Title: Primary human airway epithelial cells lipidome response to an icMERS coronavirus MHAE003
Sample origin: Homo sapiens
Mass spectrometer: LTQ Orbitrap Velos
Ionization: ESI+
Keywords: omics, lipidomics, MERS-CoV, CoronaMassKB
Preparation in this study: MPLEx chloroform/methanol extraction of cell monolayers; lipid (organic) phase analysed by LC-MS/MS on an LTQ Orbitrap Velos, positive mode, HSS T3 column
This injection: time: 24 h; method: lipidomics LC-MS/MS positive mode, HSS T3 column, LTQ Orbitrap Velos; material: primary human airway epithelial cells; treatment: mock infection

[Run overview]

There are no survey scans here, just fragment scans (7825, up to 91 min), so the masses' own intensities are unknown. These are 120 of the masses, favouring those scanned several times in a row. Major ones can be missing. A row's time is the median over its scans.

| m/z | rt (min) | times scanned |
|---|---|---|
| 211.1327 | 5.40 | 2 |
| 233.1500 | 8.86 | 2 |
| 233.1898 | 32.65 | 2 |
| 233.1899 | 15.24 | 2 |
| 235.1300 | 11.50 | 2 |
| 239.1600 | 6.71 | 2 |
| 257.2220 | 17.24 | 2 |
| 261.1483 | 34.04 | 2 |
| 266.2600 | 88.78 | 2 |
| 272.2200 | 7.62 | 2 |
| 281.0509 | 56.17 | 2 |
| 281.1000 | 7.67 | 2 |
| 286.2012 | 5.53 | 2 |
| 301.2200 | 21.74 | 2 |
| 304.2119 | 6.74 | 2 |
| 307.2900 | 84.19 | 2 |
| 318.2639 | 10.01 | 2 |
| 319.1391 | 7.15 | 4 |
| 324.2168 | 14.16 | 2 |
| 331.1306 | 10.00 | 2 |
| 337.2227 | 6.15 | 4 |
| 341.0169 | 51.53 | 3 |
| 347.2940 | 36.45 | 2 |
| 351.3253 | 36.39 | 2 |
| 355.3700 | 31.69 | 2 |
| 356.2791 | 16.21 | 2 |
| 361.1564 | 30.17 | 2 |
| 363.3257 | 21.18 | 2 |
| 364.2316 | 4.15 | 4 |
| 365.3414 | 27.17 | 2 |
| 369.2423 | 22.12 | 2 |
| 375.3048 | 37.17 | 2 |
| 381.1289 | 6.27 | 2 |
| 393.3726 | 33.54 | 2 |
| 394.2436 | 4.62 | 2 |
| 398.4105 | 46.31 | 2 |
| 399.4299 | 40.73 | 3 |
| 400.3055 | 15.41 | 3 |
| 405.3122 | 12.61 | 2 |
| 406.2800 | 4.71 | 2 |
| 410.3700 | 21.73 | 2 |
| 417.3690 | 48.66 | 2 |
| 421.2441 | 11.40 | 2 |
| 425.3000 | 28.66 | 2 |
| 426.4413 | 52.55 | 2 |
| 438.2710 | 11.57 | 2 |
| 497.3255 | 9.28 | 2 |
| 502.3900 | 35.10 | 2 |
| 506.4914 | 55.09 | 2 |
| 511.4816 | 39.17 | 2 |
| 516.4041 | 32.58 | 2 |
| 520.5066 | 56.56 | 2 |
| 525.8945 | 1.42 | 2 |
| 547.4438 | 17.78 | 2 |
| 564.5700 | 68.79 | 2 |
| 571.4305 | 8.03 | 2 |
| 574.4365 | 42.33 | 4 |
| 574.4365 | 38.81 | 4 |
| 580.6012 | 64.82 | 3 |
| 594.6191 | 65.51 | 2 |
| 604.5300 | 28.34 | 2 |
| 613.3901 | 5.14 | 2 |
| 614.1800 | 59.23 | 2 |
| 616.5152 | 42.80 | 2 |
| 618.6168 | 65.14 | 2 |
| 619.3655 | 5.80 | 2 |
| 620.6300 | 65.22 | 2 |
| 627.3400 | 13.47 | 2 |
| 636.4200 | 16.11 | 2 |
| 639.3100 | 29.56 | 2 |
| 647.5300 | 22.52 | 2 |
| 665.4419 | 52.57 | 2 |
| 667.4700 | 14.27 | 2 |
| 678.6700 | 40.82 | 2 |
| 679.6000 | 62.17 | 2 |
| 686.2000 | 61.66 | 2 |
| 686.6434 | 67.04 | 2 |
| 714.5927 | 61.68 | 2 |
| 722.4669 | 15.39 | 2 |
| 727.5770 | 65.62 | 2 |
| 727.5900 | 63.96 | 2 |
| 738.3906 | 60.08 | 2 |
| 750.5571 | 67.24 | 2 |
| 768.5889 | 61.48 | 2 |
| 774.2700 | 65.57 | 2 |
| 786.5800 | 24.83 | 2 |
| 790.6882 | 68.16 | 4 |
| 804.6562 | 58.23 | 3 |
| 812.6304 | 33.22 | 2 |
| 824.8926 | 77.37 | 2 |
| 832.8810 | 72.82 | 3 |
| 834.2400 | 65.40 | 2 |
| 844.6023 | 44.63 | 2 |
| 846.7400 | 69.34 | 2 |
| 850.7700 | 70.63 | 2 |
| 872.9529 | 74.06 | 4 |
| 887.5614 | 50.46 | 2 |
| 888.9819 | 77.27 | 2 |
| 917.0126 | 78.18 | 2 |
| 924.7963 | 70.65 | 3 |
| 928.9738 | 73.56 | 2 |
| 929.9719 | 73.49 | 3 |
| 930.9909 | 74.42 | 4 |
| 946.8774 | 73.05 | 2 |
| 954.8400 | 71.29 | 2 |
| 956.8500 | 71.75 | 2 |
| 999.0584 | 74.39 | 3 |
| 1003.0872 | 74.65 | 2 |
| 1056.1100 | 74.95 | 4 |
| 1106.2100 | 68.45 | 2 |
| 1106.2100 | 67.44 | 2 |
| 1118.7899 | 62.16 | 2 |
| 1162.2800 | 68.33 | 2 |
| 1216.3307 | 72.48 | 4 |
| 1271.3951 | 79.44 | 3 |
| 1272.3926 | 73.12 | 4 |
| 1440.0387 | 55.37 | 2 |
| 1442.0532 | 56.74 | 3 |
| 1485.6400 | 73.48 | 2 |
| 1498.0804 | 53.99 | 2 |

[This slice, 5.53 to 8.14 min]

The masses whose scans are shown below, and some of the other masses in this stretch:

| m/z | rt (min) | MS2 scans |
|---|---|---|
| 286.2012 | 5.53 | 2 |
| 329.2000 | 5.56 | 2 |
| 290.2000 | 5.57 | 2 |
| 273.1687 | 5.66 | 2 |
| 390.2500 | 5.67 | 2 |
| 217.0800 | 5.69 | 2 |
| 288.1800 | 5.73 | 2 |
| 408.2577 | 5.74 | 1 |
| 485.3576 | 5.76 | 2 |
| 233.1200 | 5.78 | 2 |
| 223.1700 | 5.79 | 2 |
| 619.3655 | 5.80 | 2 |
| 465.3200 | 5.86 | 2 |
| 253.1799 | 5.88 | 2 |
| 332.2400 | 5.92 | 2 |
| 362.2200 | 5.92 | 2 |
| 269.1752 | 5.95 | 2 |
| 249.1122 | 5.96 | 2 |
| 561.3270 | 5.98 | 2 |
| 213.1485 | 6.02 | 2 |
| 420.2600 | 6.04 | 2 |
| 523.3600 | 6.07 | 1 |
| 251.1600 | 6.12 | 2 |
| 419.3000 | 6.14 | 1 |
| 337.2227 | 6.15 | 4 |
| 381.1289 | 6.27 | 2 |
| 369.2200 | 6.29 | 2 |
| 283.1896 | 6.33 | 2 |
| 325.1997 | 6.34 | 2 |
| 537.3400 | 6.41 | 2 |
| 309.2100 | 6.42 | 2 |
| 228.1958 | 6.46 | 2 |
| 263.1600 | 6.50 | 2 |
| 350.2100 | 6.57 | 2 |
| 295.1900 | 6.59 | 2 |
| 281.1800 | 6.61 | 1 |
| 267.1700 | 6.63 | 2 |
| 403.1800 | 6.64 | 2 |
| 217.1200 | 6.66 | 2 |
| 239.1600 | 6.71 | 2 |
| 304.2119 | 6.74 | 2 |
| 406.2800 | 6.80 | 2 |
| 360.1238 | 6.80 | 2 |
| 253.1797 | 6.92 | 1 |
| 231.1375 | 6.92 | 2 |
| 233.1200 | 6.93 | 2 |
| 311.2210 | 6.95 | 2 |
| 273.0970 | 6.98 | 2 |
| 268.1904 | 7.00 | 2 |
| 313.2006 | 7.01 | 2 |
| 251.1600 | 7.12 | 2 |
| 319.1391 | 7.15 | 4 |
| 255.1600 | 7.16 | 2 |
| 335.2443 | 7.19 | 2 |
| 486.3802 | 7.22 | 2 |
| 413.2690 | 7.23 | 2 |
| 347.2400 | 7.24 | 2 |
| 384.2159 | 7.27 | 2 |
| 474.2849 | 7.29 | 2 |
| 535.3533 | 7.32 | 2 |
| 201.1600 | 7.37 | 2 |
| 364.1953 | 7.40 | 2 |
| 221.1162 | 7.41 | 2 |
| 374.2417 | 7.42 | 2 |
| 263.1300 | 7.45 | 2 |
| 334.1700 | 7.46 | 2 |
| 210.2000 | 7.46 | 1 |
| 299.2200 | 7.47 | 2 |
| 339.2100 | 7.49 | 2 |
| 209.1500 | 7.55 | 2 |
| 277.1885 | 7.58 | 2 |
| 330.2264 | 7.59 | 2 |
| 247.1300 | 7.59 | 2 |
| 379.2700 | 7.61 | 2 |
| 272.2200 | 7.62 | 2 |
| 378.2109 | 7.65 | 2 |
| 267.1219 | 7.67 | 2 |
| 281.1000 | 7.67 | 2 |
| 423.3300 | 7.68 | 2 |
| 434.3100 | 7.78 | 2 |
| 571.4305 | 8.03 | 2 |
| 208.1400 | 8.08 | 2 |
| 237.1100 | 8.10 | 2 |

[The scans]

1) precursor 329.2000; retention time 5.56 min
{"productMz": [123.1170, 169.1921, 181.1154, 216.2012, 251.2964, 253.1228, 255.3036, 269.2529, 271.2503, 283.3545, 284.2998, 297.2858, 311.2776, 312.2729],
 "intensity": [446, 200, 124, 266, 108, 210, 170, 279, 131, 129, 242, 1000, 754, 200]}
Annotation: Small ions: 123.1170 C9H15+.

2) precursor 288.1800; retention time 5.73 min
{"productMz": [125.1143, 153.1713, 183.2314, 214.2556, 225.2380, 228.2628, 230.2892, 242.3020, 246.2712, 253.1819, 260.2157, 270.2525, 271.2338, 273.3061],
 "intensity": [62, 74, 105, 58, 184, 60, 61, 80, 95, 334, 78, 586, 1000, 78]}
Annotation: Ion formula probably C14H26NO5+. This scan alone may not settle the call. Much of the strong signal is not assigned to this ion.

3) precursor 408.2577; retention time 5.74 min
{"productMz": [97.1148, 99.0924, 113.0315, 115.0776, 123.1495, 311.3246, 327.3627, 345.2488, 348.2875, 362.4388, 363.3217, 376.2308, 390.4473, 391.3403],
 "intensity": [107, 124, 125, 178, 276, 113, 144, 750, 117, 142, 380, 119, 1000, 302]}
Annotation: Mass differences fit CH4O to 376.2308. Small ions: 99.0924 C5H11N2+.

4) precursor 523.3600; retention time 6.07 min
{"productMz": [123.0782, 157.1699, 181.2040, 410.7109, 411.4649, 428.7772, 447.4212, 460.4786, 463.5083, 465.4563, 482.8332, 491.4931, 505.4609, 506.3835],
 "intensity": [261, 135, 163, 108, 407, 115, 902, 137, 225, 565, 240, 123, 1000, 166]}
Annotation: Small ions: 157.1699 C9H21N2+.

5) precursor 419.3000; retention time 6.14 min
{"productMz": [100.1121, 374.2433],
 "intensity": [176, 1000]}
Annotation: Ranked ion formulas (unconfirmed): C23H39N4O3+, score 0.35. Mass differences fit C2H7N to 374.2433. Small ions: 100.1121 C6H14N+.

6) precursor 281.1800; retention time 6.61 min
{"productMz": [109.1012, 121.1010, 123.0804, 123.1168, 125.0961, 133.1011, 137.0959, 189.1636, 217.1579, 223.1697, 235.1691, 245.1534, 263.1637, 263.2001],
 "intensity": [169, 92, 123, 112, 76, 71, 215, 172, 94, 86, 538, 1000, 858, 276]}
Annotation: Unknown.

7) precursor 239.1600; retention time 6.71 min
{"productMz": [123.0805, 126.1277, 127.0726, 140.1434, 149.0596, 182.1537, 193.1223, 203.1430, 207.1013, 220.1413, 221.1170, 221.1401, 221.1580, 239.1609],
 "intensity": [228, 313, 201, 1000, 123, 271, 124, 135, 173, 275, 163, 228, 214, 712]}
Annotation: No annotation.

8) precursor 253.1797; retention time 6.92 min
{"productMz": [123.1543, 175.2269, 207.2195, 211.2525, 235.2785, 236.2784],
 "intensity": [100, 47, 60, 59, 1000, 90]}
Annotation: The ion is C15H25O3+. This scan alone may not settle the call. Much of the strong signal is not assigned to this ion.

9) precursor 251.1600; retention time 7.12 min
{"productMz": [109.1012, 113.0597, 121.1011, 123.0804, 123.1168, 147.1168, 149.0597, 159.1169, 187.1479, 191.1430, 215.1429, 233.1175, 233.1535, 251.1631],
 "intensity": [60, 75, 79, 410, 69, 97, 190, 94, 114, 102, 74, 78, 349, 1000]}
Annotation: Small ions: 123.1168 C9H15+, 109.1012 C8H13+.

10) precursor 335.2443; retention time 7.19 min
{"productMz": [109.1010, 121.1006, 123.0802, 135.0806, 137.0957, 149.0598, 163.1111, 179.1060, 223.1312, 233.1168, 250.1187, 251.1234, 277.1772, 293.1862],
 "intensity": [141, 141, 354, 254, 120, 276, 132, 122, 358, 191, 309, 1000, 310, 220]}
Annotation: Small ions: 121.1006 C9H13+, 109.1010 C8H13+.

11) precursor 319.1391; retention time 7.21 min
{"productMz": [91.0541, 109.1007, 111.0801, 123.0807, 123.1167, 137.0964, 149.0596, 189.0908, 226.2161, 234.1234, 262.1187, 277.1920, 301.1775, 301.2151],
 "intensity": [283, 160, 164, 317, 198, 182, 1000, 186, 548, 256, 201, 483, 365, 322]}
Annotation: Tentatively Acetyltriethyl citrate, CCOC(=O)CC(CC(=O)OCC)(OC(C)=O)C(=O)OCC (C14H22O8, [M+H]+). This scan alone may not settle the call.
Possible structures for C14H22O8 [M+H]+ (probability):
  Acetyltriethyl citrate, CCOC(=O)CC(CC(=O)OCC)(OC(C)=O)C(=O)OCC 0.54
  something else 0.46
Annotated peaks:
  189.0908 = C12H13O2+
  149.0596 = C9H9O2+
  137.0964 = C9H13O+
  123.1167 = C9H15+
  123.0807 = C8H11O+
  111.0801 = C7H11O+
  109.1007 = C8H13+
  91.0541 = C7H7+

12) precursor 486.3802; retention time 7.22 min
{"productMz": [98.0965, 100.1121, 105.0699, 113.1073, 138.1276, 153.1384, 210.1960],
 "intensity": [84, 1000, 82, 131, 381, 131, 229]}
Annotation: Ranked ion formulas (unconfirmed): C28H48N5O2+, score 0.13. Small ions: 153.1384 C9H17N2+, 138.1276 C9H16N+, 113.1073 C6H13N2+, 105.0699 C8H9+, 100.1121 C6H14N+, 98.0965 C6H12N+.

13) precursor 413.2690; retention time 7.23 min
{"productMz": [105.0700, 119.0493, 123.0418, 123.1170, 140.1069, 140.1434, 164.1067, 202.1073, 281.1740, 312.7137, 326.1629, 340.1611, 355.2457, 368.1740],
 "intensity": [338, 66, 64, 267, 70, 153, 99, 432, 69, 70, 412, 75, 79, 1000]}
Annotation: Small ions: 140.1434 C9H18N+, 123.1170 C9H15+, 105.0700 C8H9+.

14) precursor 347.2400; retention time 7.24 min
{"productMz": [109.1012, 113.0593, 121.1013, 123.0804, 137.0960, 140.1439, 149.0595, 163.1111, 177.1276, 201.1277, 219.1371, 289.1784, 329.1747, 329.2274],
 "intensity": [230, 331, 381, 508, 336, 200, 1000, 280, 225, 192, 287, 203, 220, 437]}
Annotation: Small ions: 140.1439 C9H18N+, 121.1013 C9H13+, 109.1012 C8H13+.

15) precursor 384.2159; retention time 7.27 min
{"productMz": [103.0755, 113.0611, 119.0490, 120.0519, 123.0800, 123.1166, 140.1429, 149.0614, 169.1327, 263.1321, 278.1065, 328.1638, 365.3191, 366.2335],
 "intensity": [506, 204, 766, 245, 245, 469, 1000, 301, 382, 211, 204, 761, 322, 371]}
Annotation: Small ions: 140.1429 C9H18N+, 123.1166 C9H15+.

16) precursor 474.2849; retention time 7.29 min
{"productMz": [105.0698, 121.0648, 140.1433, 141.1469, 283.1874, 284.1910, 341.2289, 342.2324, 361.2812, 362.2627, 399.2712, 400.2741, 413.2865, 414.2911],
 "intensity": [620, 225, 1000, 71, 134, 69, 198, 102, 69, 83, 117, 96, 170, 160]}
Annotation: Small ions: 140.1433 C9H18N+, 105.0698 C8H9+.

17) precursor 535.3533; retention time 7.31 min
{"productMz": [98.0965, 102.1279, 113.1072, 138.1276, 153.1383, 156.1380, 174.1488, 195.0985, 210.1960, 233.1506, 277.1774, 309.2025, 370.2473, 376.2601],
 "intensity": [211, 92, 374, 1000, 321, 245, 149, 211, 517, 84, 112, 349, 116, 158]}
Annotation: Small ions: 153.1383 C9H17N2+, 138.1276 C9H16N+, 113.1072 C6H13N2+, 102.1279 C6H16N+, 98.0965 C6H12N+.

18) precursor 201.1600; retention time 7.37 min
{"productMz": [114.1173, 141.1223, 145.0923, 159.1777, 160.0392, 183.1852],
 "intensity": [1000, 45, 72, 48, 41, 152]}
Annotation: Ion formula probably C10H21N2O2+. This scan alone may not settle the call. Much of the strong signal is not assigned to this ion.

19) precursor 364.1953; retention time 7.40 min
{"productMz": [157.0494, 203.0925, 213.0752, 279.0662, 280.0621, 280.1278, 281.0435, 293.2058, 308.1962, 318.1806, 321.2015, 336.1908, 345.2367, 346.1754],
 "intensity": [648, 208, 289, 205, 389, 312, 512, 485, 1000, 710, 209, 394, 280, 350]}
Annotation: Not annotated.

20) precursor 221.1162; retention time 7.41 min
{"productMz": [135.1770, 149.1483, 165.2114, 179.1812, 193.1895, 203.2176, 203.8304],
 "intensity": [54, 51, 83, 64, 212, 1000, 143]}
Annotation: The ion is C13H17O3+. This scan alone may not settle the call. Much of the strong signal is not assigned to this ion.

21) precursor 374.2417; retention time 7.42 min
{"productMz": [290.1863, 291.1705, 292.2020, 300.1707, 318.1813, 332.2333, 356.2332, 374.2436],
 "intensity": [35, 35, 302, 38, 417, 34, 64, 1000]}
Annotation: Ranked ion formulas (unconfirmed): C21H32N3O3+, score 0.87. The first would be C21H31N3O3 as [M+H]+. Assuming C21H32N3O3+: fragment formulas: 356.2332 C21H30N3O2+, 332.2333 C19H30N3O2+, 318.1813 C17H24N3O3+, 300.1707 C17H22N3O2+, 292.2020 C16H26N3O2+, 291.1705 C16H23N2O3+, 290.1863 C16H24N3O2+. Mass differences fit H2O to 356.2332, C4H8 to 318.1813.

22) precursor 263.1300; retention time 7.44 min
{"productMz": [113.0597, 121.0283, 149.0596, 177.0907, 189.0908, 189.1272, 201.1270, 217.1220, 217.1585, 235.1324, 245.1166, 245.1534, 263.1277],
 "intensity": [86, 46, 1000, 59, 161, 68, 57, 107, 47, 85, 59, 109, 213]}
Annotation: Ranked ion formulas (unconfirmed): C12H23O4S+, score 0.10.

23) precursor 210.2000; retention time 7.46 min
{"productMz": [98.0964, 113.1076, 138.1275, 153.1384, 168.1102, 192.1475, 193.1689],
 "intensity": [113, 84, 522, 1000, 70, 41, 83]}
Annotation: No annotation.

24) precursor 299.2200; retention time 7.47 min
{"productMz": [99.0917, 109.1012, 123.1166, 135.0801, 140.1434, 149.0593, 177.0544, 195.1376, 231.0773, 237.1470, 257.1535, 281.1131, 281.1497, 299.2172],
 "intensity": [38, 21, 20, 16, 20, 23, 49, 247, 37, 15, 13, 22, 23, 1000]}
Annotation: Ranked ion formulas (unconfirmed): C17H31O4+, score 0.30. Small ions: 140.1434 C9H18N+, 123.1166 C9H15+, 109.1012 C8H13+, 99.0917 C5H11N2+.

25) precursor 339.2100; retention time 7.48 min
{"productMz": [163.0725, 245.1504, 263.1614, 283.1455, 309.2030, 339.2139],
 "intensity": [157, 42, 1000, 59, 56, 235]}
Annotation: Ranked ion formulas (unconfirmed): C14H31N2O7+, score 0.12.

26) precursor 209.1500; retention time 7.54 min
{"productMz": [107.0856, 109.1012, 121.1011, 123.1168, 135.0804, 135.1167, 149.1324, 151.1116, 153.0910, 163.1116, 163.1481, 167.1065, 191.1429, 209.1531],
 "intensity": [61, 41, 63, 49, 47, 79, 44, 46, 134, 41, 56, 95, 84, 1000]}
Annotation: No confident match or formula.

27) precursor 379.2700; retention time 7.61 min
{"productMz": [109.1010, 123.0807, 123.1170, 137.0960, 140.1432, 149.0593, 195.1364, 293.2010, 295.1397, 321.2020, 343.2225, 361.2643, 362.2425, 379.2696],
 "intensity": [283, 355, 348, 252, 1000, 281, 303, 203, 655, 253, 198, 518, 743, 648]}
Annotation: Ion formula probably C20H35N4O3+.
Annotated peaks:
  379.2696 = C20H35N4O3+ (precursor)
  362.2425 = C20H32N3O3+ loss of NH3
  149.0593 = C9H9O2+
  140.1432 = C9H18N+
  137.0960 = C9H13O+
  123.1170 = C9H15+
  123.0807 = C8H11O+
  109.1010 = C8H13+

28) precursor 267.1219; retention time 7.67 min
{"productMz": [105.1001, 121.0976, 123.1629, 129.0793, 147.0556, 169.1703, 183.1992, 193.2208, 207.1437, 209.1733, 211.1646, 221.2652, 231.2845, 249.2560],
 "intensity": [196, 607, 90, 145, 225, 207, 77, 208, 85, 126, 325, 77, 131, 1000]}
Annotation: The ion is C14H19O5+. This scan alone may not settle the call. Much of the strong signal is not assigned to this ion.

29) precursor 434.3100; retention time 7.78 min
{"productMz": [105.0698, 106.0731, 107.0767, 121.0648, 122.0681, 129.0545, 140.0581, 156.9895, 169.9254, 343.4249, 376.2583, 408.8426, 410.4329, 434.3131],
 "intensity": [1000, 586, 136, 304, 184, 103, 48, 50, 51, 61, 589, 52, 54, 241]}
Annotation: Small ions: 105.0698 C8H9+.

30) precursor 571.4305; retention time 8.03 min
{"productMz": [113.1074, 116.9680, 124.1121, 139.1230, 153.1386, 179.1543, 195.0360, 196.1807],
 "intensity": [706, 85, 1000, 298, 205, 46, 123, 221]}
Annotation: Ranked ion formulas (unconfirmed): C31H59N2O7+, score 0.39. Small ions: 153.1386 C9H17N2+, 139.1230 C8H15N2+, 124.1121 C8H14N+, 113.1074 C6H13N2+.

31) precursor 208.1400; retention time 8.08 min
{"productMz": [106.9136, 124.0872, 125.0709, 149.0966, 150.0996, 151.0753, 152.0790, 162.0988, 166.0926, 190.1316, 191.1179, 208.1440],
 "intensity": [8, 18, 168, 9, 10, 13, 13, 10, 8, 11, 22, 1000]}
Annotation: Not annotated.

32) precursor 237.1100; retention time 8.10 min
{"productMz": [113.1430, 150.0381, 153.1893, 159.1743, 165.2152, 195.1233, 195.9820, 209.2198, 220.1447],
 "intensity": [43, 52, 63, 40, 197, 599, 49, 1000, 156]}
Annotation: The ion is C13H17O4+. This scan alone may not settle the call. Much of the strong signal is not assigned to this ion.

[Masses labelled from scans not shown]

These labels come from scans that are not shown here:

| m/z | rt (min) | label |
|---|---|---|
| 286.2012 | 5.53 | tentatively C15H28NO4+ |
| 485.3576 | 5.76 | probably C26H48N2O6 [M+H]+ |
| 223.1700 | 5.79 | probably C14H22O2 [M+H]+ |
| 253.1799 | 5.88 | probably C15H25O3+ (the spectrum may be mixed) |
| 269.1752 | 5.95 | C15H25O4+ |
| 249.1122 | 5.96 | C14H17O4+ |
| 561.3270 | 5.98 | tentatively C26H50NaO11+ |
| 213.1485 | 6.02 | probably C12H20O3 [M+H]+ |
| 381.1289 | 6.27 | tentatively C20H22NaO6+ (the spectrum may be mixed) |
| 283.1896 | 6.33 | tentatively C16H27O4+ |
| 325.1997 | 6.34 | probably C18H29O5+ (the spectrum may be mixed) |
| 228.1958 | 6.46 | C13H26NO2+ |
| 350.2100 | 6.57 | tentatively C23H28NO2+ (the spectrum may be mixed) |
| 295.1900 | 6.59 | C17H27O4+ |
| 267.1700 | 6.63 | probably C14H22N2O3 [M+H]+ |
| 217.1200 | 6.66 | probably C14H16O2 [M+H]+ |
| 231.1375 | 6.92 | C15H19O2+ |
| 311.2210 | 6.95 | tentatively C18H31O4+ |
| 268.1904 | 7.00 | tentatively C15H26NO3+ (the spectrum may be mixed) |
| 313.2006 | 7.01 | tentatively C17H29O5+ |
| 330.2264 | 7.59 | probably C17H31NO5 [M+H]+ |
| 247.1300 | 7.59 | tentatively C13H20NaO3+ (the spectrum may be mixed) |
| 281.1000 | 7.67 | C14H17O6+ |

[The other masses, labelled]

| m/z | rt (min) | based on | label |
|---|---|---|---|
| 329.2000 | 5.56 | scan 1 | unknown |
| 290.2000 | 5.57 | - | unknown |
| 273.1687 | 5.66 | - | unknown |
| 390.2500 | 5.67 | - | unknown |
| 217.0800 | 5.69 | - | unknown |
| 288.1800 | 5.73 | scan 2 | tentatively C14H26NO5+ (the spectrum may be mixed) |
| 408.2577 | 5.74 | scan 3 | unknown |
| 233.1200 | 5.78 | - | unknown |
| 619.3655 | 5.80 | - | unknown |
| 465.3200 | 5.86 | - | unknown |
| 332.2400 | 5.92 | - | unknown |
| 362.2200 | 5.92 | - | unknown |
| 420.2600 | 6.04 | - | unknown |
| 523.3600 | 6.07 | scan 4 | unknown |
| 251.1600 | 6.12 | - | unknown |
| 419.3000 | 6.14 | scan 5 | unknown |
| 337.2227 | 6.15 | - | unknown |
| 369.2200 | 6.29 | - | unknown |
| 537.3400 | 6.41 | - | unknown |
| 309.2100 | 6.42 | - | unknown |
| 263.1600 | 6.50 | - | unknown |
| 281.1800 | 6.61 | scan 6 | unknown |
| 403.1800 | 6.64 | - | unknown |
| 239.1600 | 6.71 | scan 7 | unknown |
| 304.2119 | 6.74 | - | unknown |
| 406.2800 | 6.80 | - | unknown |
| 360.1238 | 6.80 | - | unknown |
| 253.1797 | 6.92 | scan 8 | probably C15H25O3+ (the spectrum may be mixed) |
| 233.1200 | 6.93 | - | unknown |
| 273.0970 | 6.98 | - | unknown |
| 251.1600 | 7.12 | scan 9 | unknown |
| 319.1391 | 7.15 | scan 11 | tentatively Acetyltriethyl citrate, C14H22O8 [M+H]+, usually a lab contaminant |
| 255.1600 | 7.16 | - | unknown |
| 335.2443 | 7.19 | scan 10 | unknown |
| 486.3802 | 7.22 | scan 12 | unknown |
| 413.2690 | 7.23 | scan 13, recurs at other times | unknown (perhaps background, or a peak's tail) |
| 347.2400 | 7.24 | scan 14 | unknown |
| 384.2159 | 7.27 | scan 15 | unknown |
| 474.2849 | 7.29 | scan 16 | unknown |
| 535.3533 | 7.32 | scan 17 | unknown |
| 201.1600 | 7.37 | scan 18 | tentatively C10H21N2O2+ (the spectrum may be mixed) |
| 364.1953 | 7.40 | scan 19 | unknown |
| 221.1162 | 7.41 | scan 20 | probably C13H17O3+ (the spectrum may be mixed) |
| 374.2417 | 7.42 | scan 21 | unknown |
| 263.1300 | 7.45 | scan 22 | unknown |
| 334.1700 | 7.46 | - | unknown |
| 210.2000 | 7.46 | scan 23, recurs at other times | unknown (perhaps background, or a peak's tail) |
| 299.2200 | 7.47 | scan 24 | unknown |
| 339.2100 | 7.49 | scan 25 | unknown |
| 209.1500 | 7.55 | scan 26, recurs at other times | unknown (perhaps background, or a peak's tail) |
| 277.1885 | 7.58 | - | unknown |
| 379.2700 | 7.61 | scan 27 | tentatively C20H35N4O3+ |
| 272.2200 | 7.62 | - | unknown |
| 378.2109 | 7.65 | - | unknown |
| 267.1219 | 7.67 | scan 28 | probably C14H19O5+ (the spectrum may be mixed) |
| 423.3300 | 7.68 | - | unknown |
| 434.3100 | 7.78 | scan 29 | unknown |
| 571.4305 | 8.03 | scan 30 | unknown |
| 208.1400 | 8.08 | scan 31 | unknown |
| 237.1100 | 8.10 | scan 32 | probably C13H17O4+ (the spectrum may be mixed) |